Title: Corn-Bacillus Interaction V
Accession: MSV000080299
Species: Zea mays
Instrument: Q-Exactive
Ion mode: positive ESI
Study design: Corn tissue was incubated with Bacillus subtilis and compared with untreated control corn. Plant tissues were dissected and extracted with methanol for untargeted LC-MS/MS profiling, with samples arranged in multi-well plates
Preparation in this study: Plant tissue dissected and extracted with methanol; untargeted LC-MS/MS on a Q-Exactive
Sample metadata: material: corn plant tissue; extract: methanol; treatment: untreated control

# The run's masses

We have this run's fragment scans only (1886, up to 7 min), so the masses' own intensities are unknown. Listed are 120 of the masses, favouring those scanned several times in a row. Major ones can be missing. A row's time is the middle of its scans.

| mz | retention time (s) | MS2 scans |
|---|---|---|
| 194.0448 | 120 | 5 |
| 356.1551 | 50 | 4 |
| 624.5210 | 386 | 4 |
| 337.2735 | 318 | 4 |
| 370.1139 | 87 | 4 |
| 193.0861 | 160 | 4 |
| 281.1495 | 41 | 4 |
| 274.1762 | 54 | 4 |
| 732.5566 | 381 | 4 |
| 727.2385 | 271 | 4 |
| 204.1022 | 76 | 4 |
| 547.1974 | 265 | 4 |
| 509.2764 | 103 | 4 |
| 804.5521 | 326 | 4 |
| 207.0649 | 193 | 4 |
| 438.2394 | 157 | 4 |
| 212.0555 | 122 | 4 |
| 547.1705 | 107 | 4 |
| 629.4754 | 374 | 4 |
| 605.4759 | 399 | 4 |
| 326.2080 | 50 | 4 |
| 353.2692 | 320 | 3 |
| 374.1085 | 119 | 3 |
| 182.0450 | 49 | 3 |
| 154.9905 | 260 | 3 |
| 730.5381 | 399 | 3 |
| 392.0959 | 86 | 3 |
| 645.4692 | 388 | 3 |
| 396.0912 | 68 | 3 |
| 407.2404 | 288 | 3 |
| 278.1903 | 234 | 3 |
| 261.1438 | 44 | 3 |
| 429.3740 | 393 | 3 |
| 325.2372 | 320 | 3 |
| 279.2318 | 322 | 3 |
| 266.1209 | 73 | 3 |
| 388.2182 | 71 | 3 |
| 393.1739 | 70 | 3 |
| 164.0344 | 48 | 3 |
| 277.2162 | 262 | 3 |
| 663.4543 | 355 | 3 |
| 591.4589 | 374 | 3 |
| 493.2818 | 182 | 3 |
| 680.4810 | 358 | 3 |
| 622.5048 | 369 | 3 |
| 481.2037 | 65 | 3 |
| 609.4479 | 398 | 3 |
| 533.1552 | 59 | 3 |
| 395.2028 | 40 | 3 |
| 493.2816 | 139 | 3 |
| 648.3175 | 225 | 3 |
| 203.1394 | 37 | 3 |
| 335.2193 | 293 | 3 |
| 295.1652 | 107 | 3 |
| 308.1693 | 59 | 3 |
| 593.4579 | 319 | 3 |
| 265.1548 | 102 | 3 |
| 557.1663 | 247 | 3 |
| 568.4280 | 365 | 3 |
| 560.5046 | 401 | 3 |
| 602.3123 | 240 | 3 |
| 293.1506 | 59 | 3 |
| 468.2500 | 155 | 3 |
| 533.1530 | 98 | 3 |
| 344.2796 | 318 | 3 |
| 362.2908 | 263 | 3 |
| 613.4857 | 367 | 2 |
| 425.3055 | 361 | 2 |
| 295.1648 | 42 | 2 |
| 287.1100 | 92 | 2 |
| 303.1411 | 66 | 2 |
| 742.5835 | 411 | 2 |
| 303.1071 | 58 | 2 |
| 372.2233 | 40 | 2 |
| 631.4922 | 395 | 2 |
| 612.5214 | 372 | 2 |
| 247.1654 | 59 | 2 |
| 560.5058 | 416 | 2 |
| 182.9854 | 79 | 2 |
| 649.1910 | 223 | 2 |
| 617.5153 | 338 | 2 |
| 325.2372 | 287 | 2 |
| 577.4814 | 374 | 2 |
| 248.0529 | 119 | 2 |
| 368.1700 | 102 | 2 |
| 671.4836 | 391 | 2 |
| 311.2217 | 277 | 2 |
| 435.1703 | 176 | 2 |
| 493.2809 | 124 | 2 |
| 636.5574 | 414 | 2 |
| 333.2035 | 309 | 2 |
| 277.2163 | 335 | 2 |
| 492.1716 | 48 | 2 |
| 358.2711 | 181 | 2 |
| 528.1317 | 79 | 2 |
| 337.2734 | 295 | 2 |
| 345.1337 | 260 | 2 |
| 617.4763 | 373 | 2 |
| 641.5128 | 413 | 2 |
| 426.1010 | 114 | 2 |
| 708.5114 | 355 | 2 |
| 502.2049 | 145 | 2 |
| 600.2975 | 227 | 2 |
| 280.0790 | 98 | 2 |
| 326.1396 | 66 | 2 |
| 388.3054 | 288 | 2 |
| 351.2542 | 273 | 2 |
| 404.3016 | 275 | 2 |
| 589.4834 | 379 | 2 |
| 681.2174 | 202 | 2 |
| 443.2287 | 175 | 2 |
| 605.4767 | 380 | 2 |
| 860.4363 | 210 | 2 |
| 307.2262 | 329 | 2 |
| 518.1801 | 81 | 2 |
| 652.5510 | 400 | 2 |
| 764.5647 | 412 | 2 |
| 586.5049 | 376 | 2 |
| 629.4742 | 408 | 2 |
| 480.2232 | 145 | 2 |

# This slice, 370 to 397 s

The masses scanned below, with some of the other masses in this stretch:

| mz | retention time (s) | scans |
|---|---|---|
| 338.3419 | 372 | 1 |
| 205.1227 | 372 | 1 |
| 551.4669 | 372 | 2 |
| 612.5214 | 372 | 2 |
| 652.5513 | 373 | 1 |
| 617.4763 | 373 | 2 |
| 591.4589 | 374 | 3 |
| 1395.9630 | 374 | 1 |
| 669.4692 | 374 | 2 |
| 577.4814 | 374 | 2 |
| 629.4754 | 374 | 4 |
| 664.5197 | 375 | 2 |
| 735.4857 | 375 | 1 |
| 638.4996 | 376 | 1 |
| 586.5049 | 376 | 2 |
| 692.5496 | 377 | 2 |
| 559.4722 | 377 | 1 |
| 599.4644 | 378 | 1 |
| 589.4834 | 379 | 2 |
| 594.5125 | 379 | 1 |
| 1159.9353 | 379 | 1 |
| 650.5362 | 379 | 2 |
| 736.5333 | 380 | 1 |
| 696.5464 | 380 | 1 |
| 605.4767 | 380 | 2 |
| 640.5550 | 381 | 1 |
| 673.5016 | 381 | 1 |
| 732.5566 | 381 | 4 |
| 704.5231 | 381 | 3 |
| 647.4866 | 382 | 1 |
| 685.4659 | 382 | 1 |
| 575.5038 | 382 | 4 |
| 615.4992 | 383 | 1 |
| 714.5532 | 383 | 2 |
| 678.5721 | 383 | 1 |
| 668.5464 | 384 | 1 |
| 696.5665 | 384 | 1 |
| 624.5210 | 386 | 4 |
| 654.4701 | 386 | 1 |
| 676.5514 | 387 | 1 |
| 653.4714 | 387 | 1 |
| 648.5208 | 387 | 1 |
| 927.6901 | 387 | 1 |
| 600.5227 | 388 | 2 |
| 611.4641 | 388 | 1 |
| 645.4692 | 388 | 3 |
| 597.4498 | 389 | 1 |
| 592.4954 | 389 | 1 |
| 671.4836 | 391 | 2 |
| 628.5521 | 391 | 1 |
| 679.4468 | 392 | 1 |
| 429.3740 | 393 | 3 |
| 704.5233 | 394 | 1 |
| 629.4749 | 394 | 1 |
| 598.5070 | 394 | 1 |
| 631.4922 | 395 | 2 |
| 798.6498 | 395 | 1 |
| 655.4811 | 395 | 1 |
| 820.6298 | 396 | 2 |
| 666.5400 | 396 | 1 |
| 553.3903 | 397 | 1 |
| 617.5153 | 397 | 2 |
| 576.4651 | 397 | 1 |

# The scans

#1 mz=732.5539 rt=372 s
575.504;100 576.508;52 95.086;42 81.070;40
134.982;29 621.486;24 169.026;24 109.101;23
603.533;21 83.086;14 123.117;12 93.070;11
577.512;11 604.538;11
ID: Tentative composition C40H79NO8P+.
Assigned peaks: 621.486 C34H70O7P+ (C6H9NO lost); 603.533 C39H71O4+; 575.504 C37H67O4+; 169.026 C4H10O5P+; 123.117 C9H15+; 109.101 C8H13+; 95.086 C7H11+; 93.070 C7H9+; 83.086 C6H11+; 81.070 C6H9+

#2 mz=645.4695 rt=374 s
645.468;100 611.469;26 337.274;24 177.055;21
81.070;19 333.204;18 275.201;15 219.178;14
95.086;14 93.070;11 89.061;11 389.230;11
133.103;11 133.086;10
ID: Likely formula C37H66O7 ([M+Na]+, ion C37H66NaO7+).
Assigned peaks: 645.468 C37H66NaO7+ precursor; 389.230 C21H34NaO5+; 337.274 C21H37O3+; 333.204 C18H30NaO4+; 275.201 C18H27O2+; 177.055 C10H9O3+; 95.086 C7H11+; 93.070 C7H9+; 81.070 C6H9+

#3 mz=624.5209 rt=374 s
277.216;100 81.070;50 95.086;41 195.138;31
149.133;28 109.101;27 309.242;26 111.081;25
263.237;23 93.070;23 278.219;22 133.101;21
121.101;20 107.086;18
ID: Likely formula C37H66O6 ([M+NH4]+, ion C37H70NO6+).
Assigned peaks: 309.242 C19H33O3+; 277.216 C18H29O2+; 263.237 C18H31O+; 195.138 C12H19O2+; 149.133 C11H17+; 133.101 C10H13+; 121.101 C9H13+; 111.081 C7H11O+; 109.101 C8H13+; 107.086 C8H11+; 95.086 C7H11+; 93.070 C7H9+; 81.070 C6H9+

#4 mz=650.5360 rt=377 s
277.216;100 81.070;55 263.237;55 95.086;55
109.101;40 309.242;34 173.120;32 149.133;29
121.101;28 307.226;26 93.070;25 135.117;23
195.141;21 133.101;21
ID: Tentative composition C39H72NO6+.
Assigned peaks: 309.242 C19H33O3+; 307.226 C19H31O3+; 277.216 C18H29O2+; 263.237 C18H31O+; 173.120 C12H15N+•; 149.133 C11H17+; 135.117 C10H15+; 133.101 C10H13+; 121.101 C9H13+; 109.101 C8H13+; 95.086 C7H11+; 93.070 C7H9+; 81.070 C6H9+

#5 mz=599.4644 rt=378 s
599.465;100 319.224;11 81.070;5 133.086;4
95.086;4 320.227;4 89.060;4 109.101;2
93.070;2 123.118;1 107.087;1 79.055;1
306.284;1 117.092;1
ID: Tentative composition C38H63O5+. Another ion of the same compound would help confirm this.
Assigned peaks: 599.465 C38H63O5+ precursor; 109.101 C8H13+; 95.086 C7H11+; 93.070 C7H9+; 81.070 C6H9+; 79.055 C6H7+

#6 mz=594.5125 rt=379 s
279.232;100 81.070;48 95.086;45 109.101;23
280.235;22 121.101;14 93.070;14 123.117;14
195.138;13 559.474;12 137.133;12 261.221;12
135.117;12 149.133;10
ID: Tentative composition C36H68NO5+.
Assigned peaks: 559.474 C36H63O4+ (H2O + NH3 lost); 279.232 C18H31O2+; 261.221 C18H29O+; 195.138 C12H19O2+; 149.133 C11H17+; 137.133 C10H17+; 135.117 C10H15+; 123.117 C9H15+; 121.101 C9H13+; 109.101 C8H13+; 95.086 C7H11+; 93.070 C7H9+; 81.070 C6H9+

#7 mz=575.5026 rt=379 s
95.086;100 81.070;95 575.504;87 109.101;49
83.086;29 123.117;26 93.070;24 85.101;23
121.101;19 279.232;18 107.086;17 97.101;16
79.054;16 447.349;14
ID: Candidate ion formulas, none certain: C37H67O4+ 0.82. If C37H67O4+: assigned ions: 447.349 C28H47O4+, 279.232 C18H31O2+, 123.117 C9H15+, 121.101 C9H13+, 109.101 C8H13+, 107.086 C8H11+, 97.101 C7H13+, 95.086 C7H11+, 93.070 C7H9+, 85.101 C6H13+, 83.086 C6H11+, 81.070 C6H9+, 79.054 C6H7+.

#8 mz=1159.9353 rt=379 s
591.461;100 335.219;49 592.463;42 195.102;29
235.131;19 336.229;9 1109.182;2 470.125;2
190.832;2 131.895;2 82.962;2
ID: Tentative composition C68H128NaO12+. Much of the strong signal is not assigned to this ion.

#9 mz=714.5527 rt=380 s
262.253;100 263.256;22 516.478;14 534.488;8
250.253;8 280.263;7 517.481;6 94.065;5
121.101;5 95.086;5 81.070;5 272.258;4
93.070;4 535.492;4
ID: A weak lead: HexCer 34:2;O3, C40H75NO9, [M+H]+.
Assigned peaks: 534.488 C34H64NO3+ (C6H12O6 lost); 516.478 C34H62NO2+ (C6H14O7 lost); 280.263 C18H34NO+; 272.258 C16H34NO2+; 262.253 C18H32N+; 250.253 C17H32N+; 121.101 C9H13+; 95.086 C7H11+; 94.065 C6H8N+; 81.070 C6H9+

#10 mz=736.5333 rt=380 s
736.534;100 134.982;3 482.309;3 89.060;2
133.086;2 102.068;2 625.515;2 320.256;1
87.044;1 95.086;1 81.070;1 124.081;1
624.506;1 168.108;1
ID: Elutes with scan 9, and together they fit one molecule, C40H75NO9, as [M+H]+ there and [M+Na]+ here. So this ion is probably C40H75NNaO9+.
Assigned peaks: 736.534 C40H75NNaO9+ precursor; 625.515 C39H70NaO4+ (CH5NO5 lost); 624.506 C33H70NO9+ (C7H5Na lost); 482.309 C24H45NNaO7+; 320.256 C18H35NNaO2+; 95.086 C7H11+; 87.044 C4H7O2+; 81.070 C6H9+

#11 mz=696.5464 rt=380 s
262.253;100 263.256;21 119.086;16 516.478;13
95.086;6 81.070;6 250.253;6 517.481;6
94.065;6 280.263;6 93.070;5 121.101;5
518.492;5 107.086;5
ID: Appears at about the same time as scan 9, and the two masses fit one molecule, C40H75NO9, as [M+H]+ there and [M+H-H2O]+ here. Without that clue: A weak lead: HexCer 34:3;O2, C40H73NO8, [M+H]+.
Assigned peaks: 518.492 C34H64NO2+ (C6H10O6 lost); 516.478 C34H62NO2+ (C6H12O6 lost); 280.263 C18H34NO+; 262.253 C18H32N+; 250.253 C17H32N+; 121.101 C9H13+; 119.086 C9H11+; 107.086 C8H11+; 95.086 C7H11+; 94.065 C6H8N+; 93.070 C7H9+; 81.070 C6H9+

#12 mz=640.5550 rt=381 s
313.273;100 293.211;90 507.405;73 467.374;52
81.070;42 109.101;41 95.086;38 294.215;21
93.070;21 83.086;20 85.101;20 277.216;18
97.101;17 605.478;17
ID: Fragments with one fitting formula: 109.101 C8H13+, 97.101 C7H13+, 95.086 C7H11+, 93.070 C7H9+, 85.101 C6H13+, 83.086 C6H11+, 81.070 C6H9+. Candidate ion formulas, none certain: C38H74NO6+ 0.11.

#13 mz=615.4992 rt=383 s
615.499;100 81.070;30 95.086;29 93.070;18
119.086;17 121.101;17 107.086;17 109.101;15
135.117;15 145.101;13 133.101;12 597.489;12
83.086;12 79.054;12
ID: Ion formula C39H67O5+; adduct and structure open. Likely class: Glycerolipids.
Assigned peaks: 615.499 C39H67O5+ precursor; 597.489 C39H65O4+ (H2O lost); 145.101 C11H13+; 135.117 C10H15+; 133.101 C10H13+; 121.101 C9H13+; 119.086 C9H11+; 109.101 C8H13+; 107.086 C8H11+; 95.086 C7H11+; 93.070 C7H9+; 83.086 C6H11+; 81.070 C6H9+; 79.054 C6H7+

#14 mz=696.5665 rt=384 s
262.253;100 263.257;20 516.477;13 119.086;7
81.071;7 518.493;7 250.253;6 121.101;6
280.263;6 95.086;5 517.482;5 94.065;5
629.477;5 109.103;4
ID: Fragments with one fitting formula: 121.101 C9H13+, 119.086 C9H11+, 95.086 C7H11+, 81.071 C6H9+.

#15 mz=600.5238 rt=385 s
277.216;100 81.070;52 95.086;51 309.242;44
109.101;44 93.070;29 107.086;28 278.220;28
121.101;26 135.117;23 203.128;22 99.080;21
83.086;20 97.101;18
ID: Likely formula C35H66O6 ([M+NH4]+, ion C35H70NO6+).
Assigned peaks: 309.242 C19H33O3+; 277.216 C18H29O2+; 203.128 C10H19O4+; 135.117 C10H15+; 121.101 C9H13+; 109.101 C8H13+; 107.086 C8H11+; 99.080 C6H11O+; 97.101 C7H13+; 95.086 C7H11+; 93.070 C7H9+; 83.086 C6H11+; 81.070 C6H9+

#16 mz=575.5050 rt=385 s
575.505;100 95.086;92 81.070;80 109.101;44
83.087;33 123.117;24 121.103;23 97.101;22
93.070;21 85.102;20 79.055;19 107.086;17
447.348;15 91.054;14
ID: Fragments with one fitting formula: 123.117 C9H15+, 109.101 C8H13+, 107.086 C8H11+, 97.101 C7H13+, 95.086 C7H11+, 93.070 C7H9+, 91.054 C7H7+, 81.070 C6H9+, 79.055 C6H7+. Commonly read as 91.054 (benzyl or tropylium), though other structures fit.

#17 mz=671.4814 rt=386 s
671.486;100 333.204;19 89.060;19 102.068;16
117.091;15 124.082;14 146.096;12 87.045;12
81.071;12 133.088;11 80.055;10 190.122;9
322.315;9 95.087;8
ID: Fragments with one fitting formula: 95.087 C7H11+, 89.060 C4H9O2+, 87.045 C4H7O2+, 81.071 C6H9+. Commonly read as 89.060 (polyethylene glycol unit), though other structures fit.

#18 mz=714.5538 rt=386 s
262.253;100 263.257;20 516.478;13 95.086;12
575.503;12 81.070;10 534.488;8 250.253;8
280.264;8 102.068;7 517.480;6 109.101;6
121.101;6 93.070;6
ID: A weak lead: HexCer 34:2;O3, C40H75NO9, [M+H]+.
Assigned peaks: 575.503 C37H67O4+ (C3H9NO5 lost); 534.488 C34H64NO3+ (C6H12O6 lost); 516.478 C34H62NO2+ (C6H14O7 lost); 280.264 C18H34NO+; 262.253 C18H32N+; 250.253 C17H32N+; 121.101 C9H13+; 109.101 C8H13+; 95.086 C7H11+; 93.070 C7H9+; 81.070 C6H9+

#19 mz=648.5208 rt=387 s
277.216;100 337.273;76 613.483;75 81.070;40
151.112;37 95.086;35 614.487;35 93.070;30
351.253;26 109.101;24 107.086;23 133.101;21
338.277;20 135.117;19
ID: Tentative composition C39H70NO6+.
Assigned peaks: 613.483 C39H65O5+ (H2O + NH3 lost); 351.253 C21H35O4+; 337.273 C21H37O3+; 277.216 C18H29O2+; 151.112 C10H15O+; 135.117 C10H15+; 133.101 C10H13+; 109.101 C8H13+; 107.086 C8H11+; 95.086 C7H11+; 93.070 C7H9+; 81.070 C6H9+

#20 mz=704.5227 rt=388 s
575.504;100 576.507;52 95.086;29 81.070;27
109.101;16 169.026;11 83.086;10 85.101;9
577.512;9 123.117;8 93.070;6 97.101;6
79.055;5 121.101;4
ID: [M+NH4]+ of C38H71O8P; a weak lead is CCCCCC=CCC=CCCCCCCCC(=O)OC(COC(=O)CCCCCCCCCCCCCCC)COP(=O)(O)OC or something close to it. Likely class: Glycerophospholipids.
Assigned peaks: 575.504 C37H67O4+; 169.026 C4H10O5P+; 123.117 C9H15+; 121.101 C9H13+; 109.101 C8H13+; 97.101 C7H13+; 95.086 C7H11+; 93.070 C7H9+; 85.101 C6H13+; 83.086 C6H11+; 81.070 C6H9+; 79.055 C6H7+

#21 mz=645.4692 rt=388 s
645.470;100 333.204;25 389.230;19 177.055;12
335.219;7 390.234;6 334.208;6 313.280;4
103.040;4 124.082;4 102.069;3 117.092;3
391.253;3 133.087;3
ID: Tentative composition C37H66NaO7+. This scan alone may not settle the call.
Assigned peaks: 645.470 C37H66NaO7+ precursor; 389.230 C21H34NaO5+; 335.219 C18H32NaO4+; 333.204 C18H30NaO4+; 177.055 C10H9O3+
Ranked candidates for C37H66O7 [M+Na]+: Bullatacin, CCCCCCCCCCC(O)C1CCC(C2CCC(C(O)CCCCCCCCCCC(O)CC3=CC(C)OC3=O)O2)O1 (18%); Squamocin, CCCCCCC(O)CCCC(O)C1CCC(C2CCC(C(O)CCCCCCCCCCCCC3=CC(C)OC3=O)O2)O1 (5%); Squamostatin-D, CCCCCCCCCCC(O)C1CCC(C(O)CCC(O)C2CCC(CCCCCCCCCC3=CC(C)OC3=O)O2)O1 (4%); none of these (73%)

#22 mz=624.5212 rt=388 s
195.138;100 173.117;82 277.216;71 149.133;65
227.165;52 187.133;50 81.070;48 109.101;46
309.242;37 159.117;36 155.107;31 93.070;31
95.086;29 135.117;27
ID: Likely formula C37H66O6 ([M+NH4]+, ion C37H70NO6+).
Assigned peaks: 309.242 C19H33O3+; 277.216 C18H29O2+; 227.165 C13H23O3+; 195.138 C12H19O2+; 187.133 C10H19O3+; 173.117 C9H17O3+; 159.117 C12H15+; 155.107 C9H15O2+; 149.133 C11H17+; 135.117 C10H15+; 109.101 C8H13+; 95.086 C7H11+; 93.070 C7H9+; 81.070 C6H9+

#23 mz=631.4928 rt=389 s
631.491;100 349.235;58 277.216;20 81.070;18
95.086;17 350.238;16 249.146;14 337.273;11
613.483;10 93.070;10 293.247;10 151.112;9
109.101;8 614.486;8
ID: Ion formula C39H67O6+; adduct and structure open. Likely class: Glycerolipids. This scan alone may not settle the call.
Assigned peaks: 631.491 C39H67O6+ precursor; 613.483 C39H65O5+ (H2O lost); 337.273 C21H37O3+; 293.247 C19H33O2+; 277.216 C18H29O2+; 151.112 C10H15O+; 109.101 C8H13+; 95.086 C7H11+; 93.070 C7H9+; 81.070 C6H9+

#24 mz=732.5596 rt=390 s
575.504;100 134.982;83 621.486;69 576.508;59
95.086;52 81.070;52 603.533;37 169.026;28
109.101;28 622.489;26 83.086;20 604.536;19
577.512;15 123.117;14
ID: Likely formula C40H78NO8P ([M+H]+, ion C40H79NO8P+).
Assigned peaks: 621.486 C34H70O7P+ (C6H9NO lost); 603.533 C39H71O4+; 575.504 C37H67O4+; 169.026 C4H10O5P+; 123.117 C9H15+; 109.101 C8H13+; 95.086 C7H11+; 83.086 C6H11+; 81.070 C6H9+
Ranked candidates for C40H75O8P [M+NH4]+: CCCCCC=CCC=CCCCCCCCC(=O)OC(COC(=O)CCCCCCCCCCCCCCC)COP(=O)(O)OCCC (10%); CCCCCC=CCC=CCCCCCCCCCC(=O)OC(COC(=O)CCCCCCCCCCCCCCC)COP(=O)(O)OC (4%); CCCCCCCCC=CCCCCCCCC(=O)OCC(COP(=O)(O)OC)OC(=O)CCCCCCCC=CCCCCCCCC (4%); none of these (82%)

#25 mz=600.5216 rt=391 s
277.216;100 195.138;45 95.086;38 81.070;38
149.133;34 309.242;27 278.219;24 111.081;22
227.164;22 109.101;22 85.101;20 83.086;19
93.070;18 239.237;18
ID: Tentative composition C35H70NO6+.
Assigned peaks: 309.242 C19H33O3+; 277.216 C18H29O2+; 239.237 C16H31O+; 227.164 C13H23O3+; 195.138 C12H19O2+; 149.133 C11H17+; 111.081 C7H11O+; 109.101 C8H13+; 95.086 C7H11+; 93.070 C7H9+; 85.101 C6H13+; 83.086 C6H11+; 81.070 C6H9+

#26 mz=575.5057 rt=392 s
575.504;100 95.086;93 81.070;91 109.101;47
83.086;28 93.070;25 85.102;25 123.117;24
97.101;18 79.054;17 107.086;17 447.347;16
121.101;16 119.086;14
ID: Tentative composition C37H67O4+. This spectrum alone may not be enough to confirm it.
Assigned peaks: 575.504 C37H67O4+ precursor; 447.347 C28H47O4+ (C9H20 lost); 123.117 C9H15+; 121.101 C9H13+; 119.086 C9H11+; 109.101 C8H13+; 107.086 C8H11+; 97.101 C7H13+; 95.086 C7H11+; 93.070 C7H9+; 85.102 C6H13+; 83.086 C6H11+; 81.070 C6H9+; 79.054 C6H7+

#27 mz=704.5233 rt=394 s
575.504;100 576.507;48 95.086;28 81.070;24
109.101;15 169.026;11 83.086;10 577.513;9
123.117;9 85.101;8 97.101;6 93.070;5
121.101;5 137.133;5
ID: [M+NH4]+ of C38H71O8P; a weak lead is CCCCCC=CCC=CCCCCCCCC(=O)OC(COC(=O)CCCCCCCCCCCCCCC)COP(=O)(O)OC or something close to it. Likely class: Glycerophospholipids.
Assigned peaks: 575.504 C37H67O4+; 169.026 C4H10O5P+; 137.133 C10H17+; 123.117 C9H15+; 121.101 C9H13+; 109.101 C8H13+; 97.101 C7H13+; 95.086 C7H11+; 93.070 C7H9+; 85.101 C6H13+; 83.086 C6H11+; 81.070 C6H9+

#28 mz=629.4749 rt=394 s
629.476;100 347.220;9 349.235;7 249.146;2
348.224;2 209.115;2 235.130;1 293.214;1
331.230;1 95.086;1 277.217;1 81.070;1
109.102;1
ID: Tentative composition C37H66NaO6+.
Assigned peaks: 629.476 C37H66NaO6+ precursor; 349.235 C19H34NaO4+; 347.220 C19H32NaO4+; 277.217 C18H29O2+; 249.146 C13H22NaO3+; 235.130 C12H20NaO3+; 209.115 C10H18NaO3+; 95.086 C7H11+; 81.070 C6H9+

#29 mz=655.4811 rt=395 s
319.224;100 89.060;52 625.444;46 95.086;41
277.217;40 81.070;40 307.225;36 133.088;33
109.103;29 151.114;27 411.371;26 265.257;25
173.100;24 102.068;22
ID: Fragments with one fitting formula: 95.086 C7H11+, 89.060 C4H9O2+, 81.070 C6H9+. Commonly read as 89.060 (polyethylene glycol unit), though other structures fit.

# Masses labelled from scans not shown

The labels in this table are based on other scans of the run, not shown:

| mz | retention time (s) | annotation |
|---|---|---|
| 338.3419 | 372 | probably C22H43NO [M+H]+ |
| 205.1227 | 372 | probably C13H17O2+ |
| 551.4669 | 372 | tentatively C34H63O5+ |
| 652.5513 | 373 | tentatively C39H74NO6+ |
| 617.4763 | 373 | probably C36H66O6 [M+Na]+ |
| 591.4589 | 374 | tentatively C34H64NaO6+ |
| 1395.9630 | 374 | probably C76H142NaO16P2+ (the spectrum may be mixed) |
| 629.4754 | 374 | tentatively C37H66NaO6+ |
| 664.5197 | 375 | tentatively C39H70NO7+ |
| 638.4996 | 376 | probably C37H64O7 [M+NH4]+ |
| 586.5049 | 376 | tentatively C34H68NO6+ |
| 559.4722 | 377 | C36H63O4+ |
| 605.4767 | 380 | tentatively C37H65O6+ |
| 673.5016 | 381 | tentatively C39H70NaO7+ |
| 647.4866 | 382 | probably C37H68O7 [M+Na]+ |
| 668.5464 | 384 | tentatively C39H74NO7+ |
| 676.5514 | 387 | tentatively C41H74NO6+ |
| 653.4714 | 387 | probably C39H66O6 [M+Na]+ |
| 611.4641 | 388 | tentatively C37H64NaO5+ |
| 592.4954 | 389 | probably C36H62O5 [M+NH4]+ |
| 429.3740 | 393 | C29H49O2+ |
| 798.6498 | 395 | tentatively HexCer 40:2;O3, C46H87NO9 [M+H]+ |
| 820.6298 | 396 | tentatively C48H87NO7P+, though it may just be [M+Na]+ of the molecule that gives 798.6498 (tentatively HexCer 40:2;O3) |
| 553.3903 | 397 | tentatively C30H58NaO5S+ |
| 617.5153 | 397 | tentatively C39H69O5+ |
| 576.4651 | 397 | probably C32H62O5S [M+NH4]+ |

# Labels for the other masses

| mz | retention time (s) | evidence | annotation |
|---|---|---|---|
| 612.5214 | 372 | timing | probably [M+NH4]+ of the molecule that gives 617.4763 (C36H66O6) |
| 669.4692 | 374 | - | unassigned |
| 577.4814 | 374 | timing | probably [M+H-H2O]+ of the molecule that gives 617.4763 (C36H66O6) |
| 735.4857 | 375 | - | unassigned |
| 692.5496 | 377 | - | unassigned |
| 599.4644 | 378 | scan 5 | tentatively C38H63O5+ |
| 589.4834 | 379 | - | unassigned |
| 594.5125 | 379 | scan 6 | tentatively C36H68NO5+ |
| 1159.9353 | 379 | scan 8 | tentatively C68H128NaO12+ (the spectrum may be mixed) |
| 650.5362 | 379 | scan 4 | tentatively C39H72NO6+ |
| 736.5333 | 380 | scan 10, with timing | probably [M+Na]+ of the molecule that gives 714.5532 (tentatively HexCer 34:2;O3) |
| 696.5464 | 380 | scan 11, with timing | tentatively HexCer 34:3;O2, C40H73NO8 [M+H]+, though it may just be [M+H-H2O]+ of the molecule that gives 714.5532 (tentatively HexCer 34:2;O3) |
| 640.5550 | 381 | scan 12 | unassigned |
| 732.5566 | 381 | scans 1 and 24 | probably C40H78NO8P [M+H]+ |
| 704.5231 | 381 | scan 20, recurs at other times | tentatively CCCCCC=CCC=CCCCCCCCC(=O)OC(COC(=O)CCCCCCCCCCCCCCC)COP(=O)(O)OC or an isomer, C38H71O8P [M+NH4]+ (perhaps background, or a peak's tail) |
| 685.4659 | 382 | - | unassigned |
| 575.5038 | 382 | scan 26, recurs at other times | tentatively C37H67O4+ (perhaps background, or a peak's tail) |
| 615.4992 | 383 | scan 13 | C39H67O5+ |
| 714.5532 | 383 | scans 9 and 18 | tentatively HexCer 34:2;O3, C40H75NO9 [M+H]+ |
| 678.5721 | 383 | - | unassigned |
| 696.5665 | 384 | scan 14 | unassigned |
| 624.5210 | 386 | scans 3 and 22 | probably C37H66O6 [M+NH4]+ |
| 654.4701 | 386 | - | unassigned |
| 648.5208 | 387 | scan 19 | tentatively C39H70NO6+ |
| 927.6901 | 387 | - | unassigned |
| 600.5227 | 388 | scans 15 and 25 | probably C35H66O6 [M+NH4]+ |
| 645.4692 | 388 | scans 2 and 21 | probably C37H66O7 [M+Na]+ |
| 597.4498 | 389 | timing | probably [M+Na]+ of the molecule that gives 592.4954 (C36H62O5) |
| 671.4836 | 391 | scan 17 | unassigned |
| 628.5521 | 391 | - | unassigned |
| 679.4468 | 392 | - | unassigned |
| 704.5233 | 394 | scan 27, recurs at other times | tentatively CCCCCC=CCC=CCCCCCCCC(=O)OC(COC(=O)CCCCCCCCCCCCCCC)COP(=O)(O)OC or an isomer, C38H71O8P [M+NH4]+ (perhaps background, or a peak's tail) |
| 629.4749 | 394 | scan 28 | tentatively C37H66NaO6+ |
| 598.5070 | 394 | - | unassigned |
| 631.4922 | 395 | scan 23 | probably C39H67O6+ |
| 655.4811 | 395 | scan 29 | unassigned |
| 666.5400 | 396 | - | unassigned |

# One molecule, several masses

- At 373 s, 3 masses probably come from one molecule, C36H66O6: 617.4763 [M+Na]+, 612.5214 [M+NH4]+ and 577.4814 [M+H-H2O]+.
- At 383 s, 2 masses probably come from one molecule, tentatively HexCer 34:2;O3 (C40H75NO9): 714.5532 [M+H]+ and 736.5333 [M+Na]+.
- At 389 s, 2 masses probably come from one molecule, C36H62O5: 592.4954 [M+NH4]+ and 597.4498 [M+Na]+.